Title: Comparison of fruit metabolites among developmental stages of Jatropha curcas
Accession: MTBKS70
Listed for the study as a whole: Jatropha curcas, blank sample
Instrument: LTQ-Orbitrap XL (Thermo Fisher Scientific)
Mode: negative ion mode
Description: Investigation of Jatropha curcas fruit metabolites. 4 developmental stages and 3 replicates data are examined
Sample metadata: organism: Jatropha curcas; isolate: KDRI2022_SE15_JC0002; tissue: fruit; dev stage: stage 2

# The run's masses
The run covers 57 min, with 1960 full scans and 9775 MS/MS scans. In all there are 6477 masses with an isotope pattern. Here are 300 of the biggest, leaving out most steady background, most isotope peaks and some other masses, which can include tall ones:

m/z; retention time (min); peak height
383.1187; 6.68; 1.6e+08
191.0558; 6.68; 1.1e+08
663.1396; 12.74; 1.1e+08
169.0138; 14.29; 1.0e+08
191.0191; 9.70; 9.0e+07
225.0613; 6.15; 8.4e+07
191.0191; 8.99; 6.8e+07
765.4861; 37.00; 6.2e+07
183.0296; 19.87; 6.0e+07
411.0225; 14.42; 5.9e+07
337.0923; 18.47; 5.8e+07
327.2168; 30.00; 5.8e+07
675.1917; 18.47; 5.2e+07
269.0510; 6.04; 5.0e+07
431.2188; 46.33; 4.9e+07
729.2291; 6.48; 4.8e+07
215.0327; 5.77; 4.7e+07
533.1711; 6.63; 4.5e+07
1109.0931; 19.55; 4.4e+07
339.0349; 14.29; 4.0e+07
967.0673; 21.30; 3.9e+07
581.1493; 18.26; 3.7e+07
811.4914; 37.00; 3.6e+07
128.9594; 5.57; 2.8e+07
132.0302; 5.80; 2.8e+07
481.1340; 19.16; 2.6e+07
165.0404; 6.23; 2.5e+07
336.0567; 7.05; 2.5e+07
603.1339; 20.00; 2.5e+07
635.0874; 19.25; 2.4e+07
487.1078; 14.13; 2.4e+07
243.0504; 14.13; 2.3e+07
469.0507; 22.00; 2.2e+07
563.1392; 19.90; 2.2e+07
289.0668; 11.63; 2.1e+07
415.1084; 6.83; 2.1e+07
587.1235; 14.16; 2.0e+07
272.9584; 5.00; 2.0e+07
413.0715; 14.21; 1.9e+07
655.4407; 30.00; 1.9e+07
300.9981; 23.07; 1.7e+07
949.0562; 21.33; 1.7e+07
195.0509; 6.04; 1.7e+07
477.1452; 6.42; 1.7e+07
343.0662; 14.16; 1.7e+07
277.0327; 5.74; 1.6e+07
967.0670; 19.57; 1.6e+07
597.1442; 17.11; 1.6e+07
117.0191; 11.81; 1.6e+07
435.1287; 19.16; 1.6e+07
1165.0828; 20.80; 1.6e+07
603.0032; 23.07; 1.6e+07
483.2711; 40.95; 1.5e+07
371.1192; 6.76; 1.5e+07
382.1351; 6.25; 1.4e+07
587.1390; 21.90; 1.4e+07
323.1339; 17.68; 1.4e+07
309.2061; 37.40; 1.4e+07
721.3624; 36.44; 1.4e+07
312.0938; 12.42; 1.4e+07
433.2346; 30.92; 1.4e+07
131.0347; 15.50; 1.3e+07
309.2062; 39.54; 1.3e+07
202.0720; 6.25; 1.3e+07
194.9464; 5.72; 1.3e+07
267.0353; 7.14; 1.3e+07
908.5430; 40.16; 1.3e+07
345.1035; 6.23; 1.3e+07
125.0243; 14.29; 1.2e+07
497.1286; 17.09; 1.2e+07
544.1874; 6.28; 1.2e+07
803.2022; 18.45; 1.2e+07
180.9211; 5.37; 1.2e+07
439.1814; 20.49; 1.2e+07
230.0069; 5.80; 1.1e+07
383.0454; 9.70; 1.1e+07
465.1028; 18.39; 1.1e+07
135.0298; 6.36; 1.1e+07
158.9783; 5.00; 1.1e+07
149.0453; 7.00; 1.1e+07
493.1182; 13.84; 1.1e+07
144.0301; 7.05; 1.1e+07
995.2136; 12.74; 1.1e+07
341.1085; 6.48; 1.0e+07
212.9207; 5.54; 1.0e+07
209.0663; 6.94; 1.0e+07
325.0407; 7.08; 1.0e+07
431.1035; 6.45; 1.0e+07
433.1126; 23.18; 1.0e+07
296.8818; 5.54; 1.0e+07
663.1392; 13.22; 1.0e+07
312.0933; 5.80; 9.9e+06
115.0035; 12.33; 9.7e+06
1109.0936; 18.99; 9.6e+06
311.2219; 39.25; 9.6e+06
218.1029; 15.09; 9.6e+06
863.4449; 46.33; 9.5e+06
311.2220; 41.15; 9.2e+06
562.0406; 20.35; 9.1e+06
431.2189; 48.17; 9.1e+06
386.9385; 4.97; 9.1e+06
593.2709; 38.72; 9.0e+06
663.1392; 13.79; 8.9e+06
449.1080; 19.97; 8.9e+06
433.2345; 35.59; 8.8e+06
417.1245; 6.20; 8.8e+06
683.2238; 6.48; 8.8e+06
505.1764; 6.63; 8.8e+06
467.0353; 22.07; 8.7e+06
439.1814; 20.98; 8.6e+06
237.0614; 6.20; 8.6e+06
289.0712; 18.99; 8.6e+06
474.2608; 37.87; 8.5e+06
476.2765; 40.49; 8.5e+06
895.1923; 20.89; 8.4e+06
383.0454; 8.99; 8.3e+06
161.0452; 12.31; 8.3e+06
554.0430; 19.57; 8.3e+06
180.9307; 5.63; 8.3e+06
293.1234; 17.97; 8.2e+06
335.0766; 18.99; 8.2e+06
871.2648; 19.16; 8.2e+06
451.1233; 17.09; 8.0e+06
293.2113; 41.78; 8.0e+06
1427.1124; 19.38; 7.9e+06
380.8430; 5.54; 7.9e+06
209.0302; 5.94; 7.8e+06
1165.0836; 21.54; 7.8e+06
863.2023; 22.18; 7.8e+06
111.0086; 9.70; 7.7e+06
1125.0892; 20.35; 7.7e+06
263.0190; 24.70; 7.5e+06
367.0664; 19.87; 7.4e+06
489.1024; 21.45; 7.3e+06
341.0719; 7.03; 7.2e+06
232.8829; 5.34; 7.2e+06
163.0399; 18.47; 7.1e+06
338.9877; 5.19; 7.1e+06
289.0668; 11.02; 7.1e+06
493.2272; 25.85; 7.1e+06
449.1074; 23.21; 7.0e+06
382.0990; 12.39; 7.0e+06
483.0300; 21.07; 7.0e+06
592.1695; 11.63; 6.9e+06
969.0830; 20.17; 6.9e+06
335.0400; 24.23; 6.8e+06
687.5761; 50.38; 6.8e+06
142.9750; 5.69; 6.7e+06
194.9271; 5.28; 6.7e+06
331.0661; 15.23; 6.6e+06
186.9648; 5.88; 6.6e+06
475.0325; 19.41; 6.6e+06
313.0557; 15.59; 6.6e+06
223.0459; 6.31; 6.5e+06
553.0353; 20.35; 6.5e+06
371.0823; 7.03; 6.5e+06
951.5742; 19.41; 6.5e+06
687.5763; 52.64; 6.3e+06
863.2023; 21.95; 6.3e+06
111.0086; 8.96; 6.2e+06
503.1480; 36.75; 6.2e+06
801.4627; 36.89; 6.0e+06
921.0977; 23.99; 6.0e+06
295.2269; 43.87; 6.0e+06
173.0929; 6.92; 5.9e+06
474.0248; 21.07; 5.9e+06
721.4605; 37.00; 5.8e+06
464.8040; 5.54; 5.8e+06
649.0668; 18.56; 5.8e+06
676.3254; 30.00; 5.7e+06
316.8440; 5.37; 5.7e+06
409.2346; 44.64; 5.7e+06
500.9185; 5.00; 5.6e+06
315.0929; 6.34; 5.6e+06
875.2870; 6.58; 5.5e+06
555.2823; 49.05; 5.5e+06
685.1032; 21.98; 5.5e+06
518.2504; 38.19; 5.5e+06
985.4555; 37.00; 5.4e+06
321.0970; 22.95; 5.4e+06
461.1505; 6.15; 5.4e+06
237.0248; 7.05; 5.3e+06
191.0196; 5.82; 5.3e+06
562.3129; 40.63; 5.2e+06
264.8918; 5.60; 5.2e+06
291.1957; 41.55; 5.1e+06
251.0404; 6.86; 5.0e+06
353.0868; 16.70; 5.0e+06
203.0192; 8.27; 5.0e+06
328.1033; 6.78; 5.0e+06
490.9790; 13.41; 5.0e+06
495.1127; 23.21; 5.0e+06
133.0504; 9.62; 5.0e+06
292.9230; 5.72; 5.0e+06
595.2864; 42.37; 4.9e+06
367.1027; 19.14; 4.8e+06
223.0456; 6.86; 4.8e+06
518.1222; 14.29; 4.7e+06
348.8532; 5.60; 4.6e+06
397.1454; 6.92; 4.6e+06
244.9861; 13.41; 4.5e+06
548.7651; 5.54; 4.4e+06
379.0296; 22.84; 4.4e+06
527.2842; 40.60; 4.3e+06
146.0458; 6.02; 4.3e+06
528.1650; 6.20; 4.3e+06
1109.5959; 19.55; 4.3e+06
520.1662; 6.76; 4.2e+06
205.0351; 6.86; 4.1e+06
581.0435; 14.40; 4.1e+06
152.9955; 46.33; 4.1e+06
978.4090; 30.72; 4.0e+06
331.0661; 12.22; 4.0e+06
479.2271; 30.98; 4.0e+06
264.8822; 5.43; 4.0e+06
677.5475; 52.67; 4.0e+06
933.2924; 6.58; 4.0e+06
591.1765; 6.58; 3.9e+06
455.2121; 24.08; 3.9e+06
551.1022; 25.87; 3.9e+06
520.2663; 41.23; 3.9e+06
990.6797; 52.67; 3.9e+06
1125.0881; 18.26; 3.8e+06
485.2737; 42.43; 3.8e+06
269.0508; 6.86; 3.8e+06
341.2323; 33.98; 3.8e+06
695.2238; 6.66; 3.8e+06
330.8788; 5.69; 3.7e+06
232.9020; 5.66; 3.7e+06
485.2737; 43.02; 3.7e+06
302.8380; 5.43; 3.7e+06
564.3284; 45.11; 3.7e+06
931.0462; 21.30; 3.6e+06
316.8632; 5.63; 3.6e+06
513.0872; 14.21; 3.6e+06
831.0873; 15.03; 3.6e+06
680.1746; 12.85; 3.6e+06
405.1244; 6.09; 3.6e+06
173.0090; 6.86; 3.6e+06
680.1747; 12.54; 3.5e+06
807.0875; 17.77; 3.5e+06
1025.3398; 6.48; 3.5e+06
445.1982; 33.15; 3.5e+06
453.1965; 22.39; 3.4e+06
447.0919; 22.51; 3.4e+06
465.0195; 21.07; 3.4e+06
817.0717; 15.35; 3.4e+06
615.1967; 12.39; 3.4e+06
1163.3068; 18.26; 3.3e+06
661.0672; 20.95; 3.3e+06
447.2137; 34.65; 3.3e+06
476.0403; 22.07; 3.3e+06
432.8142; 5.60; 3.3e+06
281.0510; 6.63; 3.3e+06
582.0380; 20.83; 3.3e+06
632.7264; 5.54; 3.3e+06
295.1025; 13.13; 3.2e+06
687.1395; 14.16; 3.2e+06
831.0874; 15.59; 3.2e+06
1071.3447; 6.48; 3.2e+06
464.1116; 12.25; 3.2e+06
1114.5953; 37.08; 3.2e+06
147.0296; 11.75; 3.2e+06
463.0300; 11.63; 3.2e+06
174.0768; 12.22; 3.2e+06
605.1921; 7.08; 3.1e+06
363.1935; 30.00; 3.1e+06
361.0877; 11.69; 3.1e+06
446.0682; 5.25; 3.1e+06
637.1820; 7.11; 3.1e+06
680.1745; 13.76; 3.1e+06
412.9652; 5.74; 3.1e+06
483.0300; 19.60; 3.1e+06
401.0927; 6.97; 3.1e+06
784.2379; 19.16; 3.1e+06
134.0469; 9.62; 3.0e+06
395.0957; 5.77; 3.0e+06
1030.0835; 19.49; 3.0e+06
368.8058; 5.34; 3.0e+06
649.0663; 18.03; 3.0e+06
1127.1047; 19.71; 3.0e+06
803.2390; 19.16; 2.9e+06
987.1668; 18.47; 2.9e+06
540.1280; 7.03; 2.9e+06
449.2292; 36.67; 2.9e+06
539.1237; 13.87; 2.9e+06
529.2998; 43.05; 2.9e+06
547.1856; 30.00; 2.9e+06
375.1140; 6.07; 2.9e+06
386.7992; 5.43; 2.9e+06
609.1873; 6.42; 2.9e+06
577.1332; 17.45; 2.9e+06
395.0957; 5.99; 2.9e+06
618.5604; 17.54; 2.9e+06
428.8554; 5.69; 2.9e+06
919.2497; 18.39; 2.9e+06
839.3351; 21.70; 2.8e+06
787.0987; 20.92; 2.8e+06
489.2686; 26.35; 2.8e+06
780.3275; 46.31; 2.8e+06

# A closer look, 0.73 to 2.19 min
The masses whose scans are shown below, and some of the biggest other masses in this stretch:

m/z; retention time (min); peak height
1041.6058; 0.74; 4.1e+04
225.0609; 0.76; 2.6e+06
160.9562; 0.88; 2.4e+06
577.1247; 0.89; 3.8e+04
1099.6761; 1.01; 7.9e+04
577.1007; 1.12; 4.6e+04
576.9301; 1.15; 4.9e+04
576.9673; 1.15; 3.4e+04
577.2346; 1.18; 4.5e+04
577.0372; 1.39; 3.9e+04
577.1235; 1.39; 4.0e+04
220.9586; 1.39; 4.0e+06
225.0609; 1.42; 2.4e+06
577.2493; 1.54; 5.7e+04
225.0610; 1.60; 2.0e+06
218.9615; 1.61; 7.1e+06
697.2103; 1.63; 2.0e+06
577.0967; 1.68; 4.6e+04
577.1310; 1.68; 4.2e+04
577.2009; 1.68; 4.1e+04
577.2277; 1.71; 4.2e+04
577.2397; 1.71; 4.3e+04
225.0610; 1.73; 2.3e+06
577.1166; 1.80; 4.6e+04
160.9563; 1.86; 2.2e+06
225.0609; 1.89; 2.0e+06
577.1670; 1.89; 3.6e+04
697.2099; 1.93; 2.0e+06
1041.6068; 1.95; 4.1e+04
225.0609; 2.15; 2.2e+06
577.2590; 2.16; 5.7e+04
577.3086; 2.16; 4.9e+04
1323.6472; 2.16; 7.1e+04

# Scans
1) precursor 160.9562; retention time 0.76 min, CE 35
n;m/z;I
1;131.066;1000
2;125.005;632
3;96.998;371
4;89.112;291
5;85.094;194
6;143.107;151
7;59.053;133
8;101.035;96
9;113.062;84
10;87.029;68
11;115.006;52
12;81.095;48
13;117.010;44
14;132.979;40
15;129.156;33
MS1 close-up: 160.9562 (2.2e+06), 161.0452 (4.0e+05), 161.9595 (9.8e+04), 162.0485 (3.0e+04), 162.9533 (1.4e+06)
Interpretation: Tentative composition C6H3Cl2O-. May be an in-source fragment. Much of the strong signal is not assigned to this ion.

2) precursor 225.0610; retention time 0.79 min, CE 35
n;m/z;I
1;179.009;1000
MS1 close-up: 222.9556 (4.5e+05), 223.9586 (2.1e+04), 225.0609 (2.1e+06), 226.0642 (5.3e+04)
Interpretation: Tentative composition C7H13O8-. This scan alone may not settle the call. Much of the strong signal is not assigned to this ion.

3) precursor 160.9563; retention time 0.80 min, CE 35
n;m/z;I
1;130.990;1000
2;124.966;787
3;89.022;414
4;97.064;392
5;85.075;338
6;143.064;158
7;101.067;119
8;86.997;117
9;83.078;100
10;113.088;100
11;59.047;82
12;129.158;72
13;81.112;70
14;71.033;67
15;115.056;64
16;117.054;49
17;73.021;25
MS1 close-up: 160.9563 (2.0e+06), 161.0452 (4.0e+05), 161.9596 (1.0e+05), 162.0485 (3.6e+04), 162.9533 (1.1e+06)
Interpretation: Tentative composition C6H3Cl2O-. May be an in-source fragment. Much of the strong signal is not assigned to this ion.

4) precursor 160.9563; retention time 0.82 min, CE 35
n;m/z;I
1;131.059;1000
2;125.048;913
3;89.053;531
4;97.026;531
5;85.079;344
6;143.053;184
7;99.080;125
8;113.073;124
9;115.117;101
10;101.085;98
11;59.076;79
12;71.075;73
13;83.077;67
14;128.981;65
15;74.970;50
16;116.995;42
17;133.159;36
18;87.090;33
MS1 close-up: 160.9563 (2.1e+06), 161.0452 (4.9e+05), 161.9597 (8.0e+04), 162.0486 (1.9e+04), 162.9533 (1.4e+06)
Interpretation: Tentative composition C6H3Cl2O-. May be an in-source fragment. Much of the strong signal is not assigned to this ion.

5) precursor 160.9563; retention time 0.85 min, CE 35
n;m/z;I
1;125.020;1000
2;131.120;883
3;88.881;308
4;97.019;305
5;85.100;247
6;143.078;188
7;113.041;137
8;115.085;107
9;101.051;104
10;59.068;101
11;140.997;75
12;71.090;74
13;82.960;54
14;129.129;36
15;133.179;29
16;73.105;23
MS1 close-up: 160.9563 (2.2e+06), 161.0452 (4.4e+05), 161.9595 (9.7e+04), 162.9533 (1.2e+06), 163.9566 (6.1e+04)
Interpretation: Tentative composition C6H3Cl2O-. May be an in-source fragment. Much of the strong signal is not assigned to this ion.

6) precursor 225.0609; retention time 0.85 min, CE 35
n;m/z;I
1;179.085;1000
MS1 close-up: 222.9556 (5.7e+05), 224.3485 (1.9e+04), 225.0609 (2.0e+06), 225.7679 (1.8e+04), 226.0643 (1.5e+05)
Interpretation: Tentative composition C7H13O8-. This scan alone may not settle the call. Much of the strong signal is not assigned to this ion.

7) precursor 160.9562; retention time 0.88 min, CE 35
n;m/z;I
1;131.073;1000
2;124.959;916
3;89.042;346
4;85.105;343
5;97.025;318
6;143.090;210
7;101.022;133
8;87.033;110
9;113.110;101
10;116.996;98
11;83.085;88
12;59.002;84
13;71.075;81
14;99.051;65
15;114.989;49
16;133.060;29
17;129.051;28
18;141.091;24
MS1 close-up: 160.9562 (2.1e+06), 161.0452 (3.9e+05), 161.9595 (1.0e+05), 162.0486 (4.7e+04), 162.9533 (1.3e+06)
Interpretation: Tentative composition C6H3Cl2O-. May be an in-source fragment. Much of the strong signal is not assigned to this ion.

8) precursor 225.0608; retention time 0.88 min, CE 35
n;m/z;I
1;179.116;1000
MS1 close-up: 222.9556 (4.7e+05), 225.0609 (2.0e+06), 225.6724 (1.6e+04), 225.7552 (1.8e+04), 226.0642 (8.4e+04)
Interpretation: Tentative composition C7H13O8-. This scan alone may not settle the call. Much of the strong signal is not assigned to this ion.

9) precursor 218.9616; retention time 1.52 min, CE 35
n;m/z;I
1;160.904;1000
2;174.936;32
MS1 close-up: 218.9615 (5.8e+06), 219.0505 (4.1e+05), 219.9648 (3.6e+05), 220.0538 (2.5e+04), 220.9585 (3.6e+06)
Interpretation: Composition C8H5Cl2O3-; not identified further. This scan alone may not settle the call. Much of the strong signal is not assigned to this ion.

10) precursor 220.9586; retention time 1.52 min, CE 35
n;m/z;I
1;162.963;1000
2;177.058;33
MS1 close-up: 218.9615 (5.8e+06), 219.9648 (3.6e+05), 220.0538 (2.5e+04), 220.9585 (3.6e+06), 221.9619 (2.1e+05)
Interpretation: Composition C8H5Cl2O3-; not identified further. What was isolated is the M+2 isotope of that ion.

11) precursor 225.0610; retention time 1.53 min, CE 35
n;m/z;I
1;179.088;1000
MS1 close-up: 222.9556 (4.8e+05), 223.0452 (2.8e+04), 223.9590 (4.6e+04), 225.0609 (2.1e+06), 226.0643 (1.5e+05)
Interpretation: Tentative composition C7H13O8-. This scan alone may not settle the call. Much of the strong signal is not assigned to this ion.

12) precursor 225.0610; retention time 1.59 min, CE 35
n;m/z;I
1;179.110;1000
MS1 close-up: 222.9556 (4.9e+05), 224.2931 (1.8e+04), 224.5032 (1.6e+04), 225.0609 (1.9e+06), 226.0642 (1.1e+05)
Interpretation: Tentative composition C7H13O8-. This scan alone may not settle the call. Much of the strong signal is not assigned to this ion.

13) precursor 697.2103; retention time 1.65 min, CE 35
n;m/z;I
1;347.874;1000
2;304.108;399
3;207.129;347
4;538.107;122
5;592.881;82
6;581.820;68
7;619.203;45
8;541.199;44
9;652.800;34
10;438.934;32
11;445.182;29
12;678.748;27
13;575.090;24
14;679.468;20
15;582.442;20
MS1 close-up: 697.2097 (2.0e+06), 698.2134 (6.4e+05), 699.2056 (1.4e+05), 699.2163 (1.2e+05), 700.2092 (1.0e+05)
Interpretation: Tentative composition C32H37N6O8S2-. Another ion of the same compound would help confirm this. Much of the strong signal is not assigned to this ion.

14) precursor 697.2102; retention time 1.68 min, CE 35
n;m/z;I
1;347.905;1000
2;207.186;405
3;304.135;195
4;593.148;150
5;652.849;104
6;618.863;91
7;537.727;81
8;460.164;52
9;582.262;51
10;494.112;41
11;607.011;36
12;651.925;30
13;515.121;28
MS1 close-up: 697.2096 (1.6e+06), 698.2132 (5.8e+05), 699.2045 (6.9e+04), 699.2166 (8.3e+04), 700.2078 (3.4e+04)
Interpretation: Tentative composition C32H37N6O8S2-. Another ion of the same compound would help confirm this. Much of the strong signal is not assigned to this ion.

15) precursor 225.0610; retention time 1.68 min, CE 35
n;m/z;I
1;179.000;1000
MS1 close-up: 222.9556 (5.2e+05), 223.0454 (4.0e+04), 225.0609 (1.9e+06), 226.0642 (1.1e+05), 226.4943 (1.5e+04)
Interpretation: Tentative composition C7H13O8-. This scan alone may not settle the call. Much of the strong signal is not assigned to this ion.

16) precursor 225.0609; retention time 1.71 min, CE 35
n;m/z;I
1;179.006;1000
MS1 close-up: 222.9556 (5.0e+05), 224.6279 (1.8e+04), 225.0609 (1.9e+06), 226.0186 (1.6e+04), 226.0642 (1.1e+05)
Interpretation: Tentative composition C7H13O8-. This scan alone may not settle the call. Much of the strong signal is not assigned to this ion.

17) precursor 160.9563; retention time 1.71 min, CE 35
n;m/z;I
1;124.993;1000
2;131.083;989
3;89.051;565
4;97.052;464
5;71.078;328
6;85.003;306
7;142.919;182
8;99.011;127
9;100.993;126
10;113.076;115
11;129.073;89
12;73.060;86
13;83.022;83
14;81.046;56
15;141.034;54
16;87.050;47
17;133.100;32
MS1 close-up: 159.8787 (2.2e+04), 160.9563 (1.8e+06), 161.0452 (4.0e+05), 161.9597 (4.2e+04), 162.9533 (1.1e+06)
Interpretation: Tentative composition C6H3Cl2O-. May be an in-source fragment. Much of the strong signal is not assigned to this ion.

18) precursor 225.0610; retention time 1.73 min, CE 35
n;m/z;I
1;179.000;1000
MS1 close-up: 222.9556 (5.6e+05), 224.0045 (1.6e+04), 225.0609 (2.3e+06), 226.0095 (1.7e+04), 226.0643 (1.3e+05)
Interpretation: Tentative composition C7H13O8-. This scan alone may not settle the call. Much of the strong signal is not assigned to this ion.

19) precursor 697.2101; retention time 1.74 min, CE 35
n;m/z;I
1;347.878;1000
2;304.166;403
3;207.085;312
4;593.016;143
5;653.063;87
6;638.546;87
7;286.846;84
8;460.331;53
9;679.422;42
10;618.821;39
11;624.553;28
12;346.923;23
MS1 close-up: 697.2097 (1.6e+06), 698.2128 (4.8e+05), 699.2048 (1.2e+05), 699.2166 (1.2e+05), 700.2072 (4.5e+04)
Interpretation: Tentative composition C32H37N6O8S2-. Another ion of the same compound would help confirm this. Much of the strong signal is not assigned to this ion.

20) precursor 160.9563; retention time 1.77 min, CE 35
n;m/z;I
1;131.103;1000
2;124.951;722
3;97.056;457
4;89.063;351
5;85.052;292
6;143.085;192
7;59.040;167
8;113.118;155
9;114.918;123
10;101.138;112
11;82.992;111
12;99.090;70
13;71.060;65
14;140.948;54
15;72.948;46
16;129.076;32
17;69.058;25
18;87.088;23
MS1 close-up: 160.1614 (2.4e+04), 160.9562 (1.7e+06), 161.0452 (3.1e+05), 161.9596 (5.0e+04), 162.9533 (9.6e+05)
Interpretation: Tentative composition C6H3Cl2O-. May be an in-source fragment. Much of the strong signal is not assigned to this ion.

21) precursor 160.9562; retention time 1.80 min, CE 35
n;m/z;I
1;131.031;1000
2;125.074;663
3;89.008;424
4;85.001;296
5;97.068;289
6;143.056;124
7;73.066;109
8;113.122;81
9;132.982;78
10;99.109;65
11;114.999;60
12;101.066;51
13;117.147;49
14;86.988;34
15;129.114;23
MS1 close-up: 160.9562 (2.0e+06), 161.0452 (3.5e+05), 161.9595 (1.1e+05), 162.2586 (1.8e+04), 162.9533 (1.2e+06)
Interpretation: Composition C6H3Cl2O-; not identified further. May be an in-source fragment. Much of the strong signal is not assigned to this ion.

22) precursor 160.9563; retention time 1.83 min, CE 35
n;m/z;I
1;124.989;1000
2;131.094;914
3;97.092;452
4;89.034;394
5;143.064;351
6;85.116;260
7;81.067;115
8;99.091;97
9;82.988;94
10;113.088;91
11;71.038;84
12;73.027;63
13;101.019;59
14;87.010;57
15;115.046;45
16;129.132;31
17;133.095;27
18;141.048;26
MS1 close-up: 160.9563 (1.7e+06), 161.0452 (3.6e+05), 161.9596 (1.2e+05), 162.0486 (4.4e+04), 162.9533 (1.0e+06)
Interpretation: Tentative composition C6H3Cl2O-. May be an in-source fragment. Much of the strong signal is not assigned to this ion.

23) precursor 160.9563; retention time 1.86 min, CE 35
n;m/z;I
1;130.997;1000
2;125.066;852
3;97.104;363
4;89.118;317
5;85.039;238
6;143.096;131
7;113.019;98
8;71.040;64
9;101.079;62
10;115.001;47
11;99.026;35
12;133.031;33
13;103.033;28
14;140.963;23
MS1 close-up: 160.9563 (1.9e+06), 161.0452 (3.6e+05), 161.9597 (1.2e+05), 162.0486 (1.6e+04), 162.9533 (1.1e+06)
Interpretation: Tentative composition C6H3Cl2O-. May be an in-source fragment. Much of the strong signal is not assigned to this ion.

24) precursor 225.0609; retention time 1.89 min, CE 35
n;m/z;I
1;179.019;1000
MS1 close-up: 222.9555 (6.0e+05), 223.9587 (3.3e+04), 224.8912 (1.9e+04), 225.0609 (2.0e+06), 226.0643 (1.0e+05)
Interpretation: Neutral losses: C2H6O to 179.019. Tentative composition C7H13O8-. This scan alone may not settle the call. (p = 0.88)

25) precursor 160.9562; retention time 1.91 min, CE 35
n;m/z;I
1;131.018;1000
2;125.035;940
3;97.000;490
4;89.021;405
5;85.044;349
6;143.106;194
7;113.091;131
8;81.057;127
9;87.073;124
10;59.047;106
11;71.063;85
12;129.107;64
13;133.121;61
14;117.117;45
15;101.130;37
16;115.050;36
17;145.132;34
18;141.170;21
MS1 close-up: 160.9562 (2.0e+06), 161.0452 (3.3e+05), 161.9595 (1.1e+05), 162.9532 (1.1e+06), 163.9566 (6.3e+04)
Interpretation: Tentative composition C6H3Cl2O-. May be an in-source fragment. Much of the strong signal is not assigned to this ion.

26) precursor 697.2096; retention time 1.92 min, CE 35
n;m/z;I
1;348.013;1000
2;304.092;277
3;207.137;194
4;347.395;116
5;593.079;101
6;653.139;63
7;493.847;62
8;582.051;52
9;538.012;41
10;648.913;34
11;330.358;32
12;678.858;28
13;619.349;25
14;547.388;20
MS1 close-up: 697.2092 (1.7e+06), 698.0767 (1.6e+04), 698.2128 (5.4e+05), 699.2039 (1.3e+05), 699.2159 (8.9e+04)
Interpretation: Tentatively Ampicillin, CC1(C)SC2C(NC(=O)C(N)c3ccccc3)C(=O)N2C1C(=O)O or a related isomer (C16H19N3O4S, [2M-H]-). Another ion of the same compound would help confirm this. (p = 0.67)

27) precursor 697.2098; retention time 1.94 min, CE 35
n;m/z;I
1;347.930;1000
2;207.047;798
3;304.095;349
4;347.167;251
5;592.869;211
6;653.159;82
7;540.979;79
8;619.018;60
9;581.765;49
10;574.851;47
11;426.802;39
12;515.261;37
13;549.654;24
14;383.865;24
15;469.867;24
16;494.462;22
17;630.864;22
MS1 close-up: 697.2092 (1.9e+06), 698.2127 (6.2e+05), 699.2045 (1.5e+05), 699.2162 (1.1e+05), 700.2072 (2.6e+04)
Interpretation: Tentatively Ampicillin, CC1(C)SC2C(NC(=O)C(N)c3ccccc3)C(=O)N2C1C(=O)O or a related isomer (C16H19N3O4S, [2M-H]-). Another ion of the same compound would help confirm this. (p = 0.68)

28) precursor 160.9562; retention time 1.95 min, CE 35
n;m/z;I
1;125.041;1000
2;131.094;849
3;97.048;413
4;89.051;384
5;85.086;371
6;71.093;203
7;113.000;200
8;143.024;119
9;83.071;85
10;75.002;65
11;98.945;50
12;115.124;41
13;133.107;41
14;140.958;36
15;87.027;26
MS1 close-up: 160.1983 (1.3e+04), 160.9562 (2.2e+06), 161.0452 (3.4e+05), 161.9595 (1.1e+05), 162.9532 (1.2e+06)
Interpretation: Tentative composition C6H3Cl2O-. May be an in-source fragment. Much of the strong signal is not assigned to this ion.

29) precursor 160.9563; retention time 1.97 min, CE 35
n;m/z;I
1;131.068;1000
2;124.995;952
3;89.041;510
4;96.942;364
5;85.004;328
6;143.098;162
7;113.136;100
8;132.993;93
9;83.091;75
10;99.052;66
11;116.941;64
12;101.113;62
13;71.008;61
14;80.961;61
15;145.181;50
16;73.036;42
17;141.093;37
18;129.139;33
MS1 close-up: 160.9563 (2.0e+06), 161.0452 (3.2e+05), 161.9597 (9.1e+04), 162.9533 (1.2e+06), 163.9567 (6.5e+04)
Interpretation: Tentative composition C6H3Cl2O-. May be an in-source fragment. Much of the strong signal is not assigned to this ion.

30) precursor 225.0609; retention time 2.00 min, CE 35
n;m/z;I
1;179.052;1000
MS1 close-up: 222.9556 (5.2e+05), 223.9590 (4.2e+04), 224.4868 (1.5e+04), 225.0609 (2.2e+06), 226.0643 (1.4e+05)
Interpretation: Tentative composition C7H13O8-. This scan alone may not settle the call.

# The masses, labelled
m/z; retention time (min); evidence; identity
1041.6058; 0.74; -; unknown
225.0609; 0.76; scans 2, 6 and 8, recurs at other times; tentatively C7H13O8- (the spectrum may be mixed) (perhaps background, or a peak's tail)
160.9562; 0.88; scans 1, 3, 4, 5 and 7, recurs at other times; tentatively C6H3Cl2O- (the spectrum may be mixed) (perhaps background, or a peak's tail)
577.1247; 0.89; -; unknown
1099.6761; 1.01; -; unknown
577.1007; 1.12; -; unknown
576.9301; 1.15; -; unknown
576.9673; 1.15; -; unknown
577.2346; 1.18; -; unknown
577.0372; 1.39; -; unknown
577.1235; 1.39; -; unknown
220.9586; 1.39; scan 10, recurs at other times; perhaps an isotope peak of C8H5Cl2O3- (perhaps background, or a peak's tail)
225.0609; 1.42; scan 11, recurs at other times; tentatively C7H13O8- (the spectrum may be mixed) (perhaps background, or a peak's tail)
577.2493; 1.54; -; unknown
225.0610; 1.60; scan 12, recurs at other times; tentatively C7H13O8- (the spectrum may be mixed) (perhaps background, or a peak's tail)
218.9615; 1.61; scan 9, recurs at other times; probably C8H5Cl2O3- (the spectrum may be mixed) (perhaps background, or a peak's tail)
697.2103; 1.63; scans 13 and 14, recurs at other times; tentatively C32H37N6O8S2- (the spectrum may be mixed) (perhaps background, or a peak's tail)
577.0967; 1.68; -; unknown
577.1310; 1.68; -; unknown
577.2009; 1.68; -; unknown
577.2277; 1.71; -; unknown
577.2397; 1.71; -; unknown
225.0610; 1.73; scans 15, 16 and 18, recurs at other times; tentatively C7H13O8- (the spectrum may be mixed) (perhaps background, or a peak's tail)
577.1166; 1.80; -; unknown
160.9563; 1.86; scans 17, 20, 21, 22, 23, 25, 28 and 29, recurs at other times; tentatively C6H3Cl2O- (the spectrum may be mixed) (perhaps background, or a peak's tail)
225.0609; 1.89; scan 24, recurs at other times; tentatively C7H13O8- (perhaps background, or a peak's tail)
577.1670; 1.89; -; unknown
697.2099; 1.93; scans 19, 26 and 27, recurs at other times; tentatively Ampicillin or an isomer, C16H19N3O4S [2M-H]- (perhaps background, or a peak's tail)
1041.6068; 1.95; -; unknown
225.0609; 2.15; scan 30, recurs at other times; tentatively C7H13O8- (perhaps background, or a peak's tail)
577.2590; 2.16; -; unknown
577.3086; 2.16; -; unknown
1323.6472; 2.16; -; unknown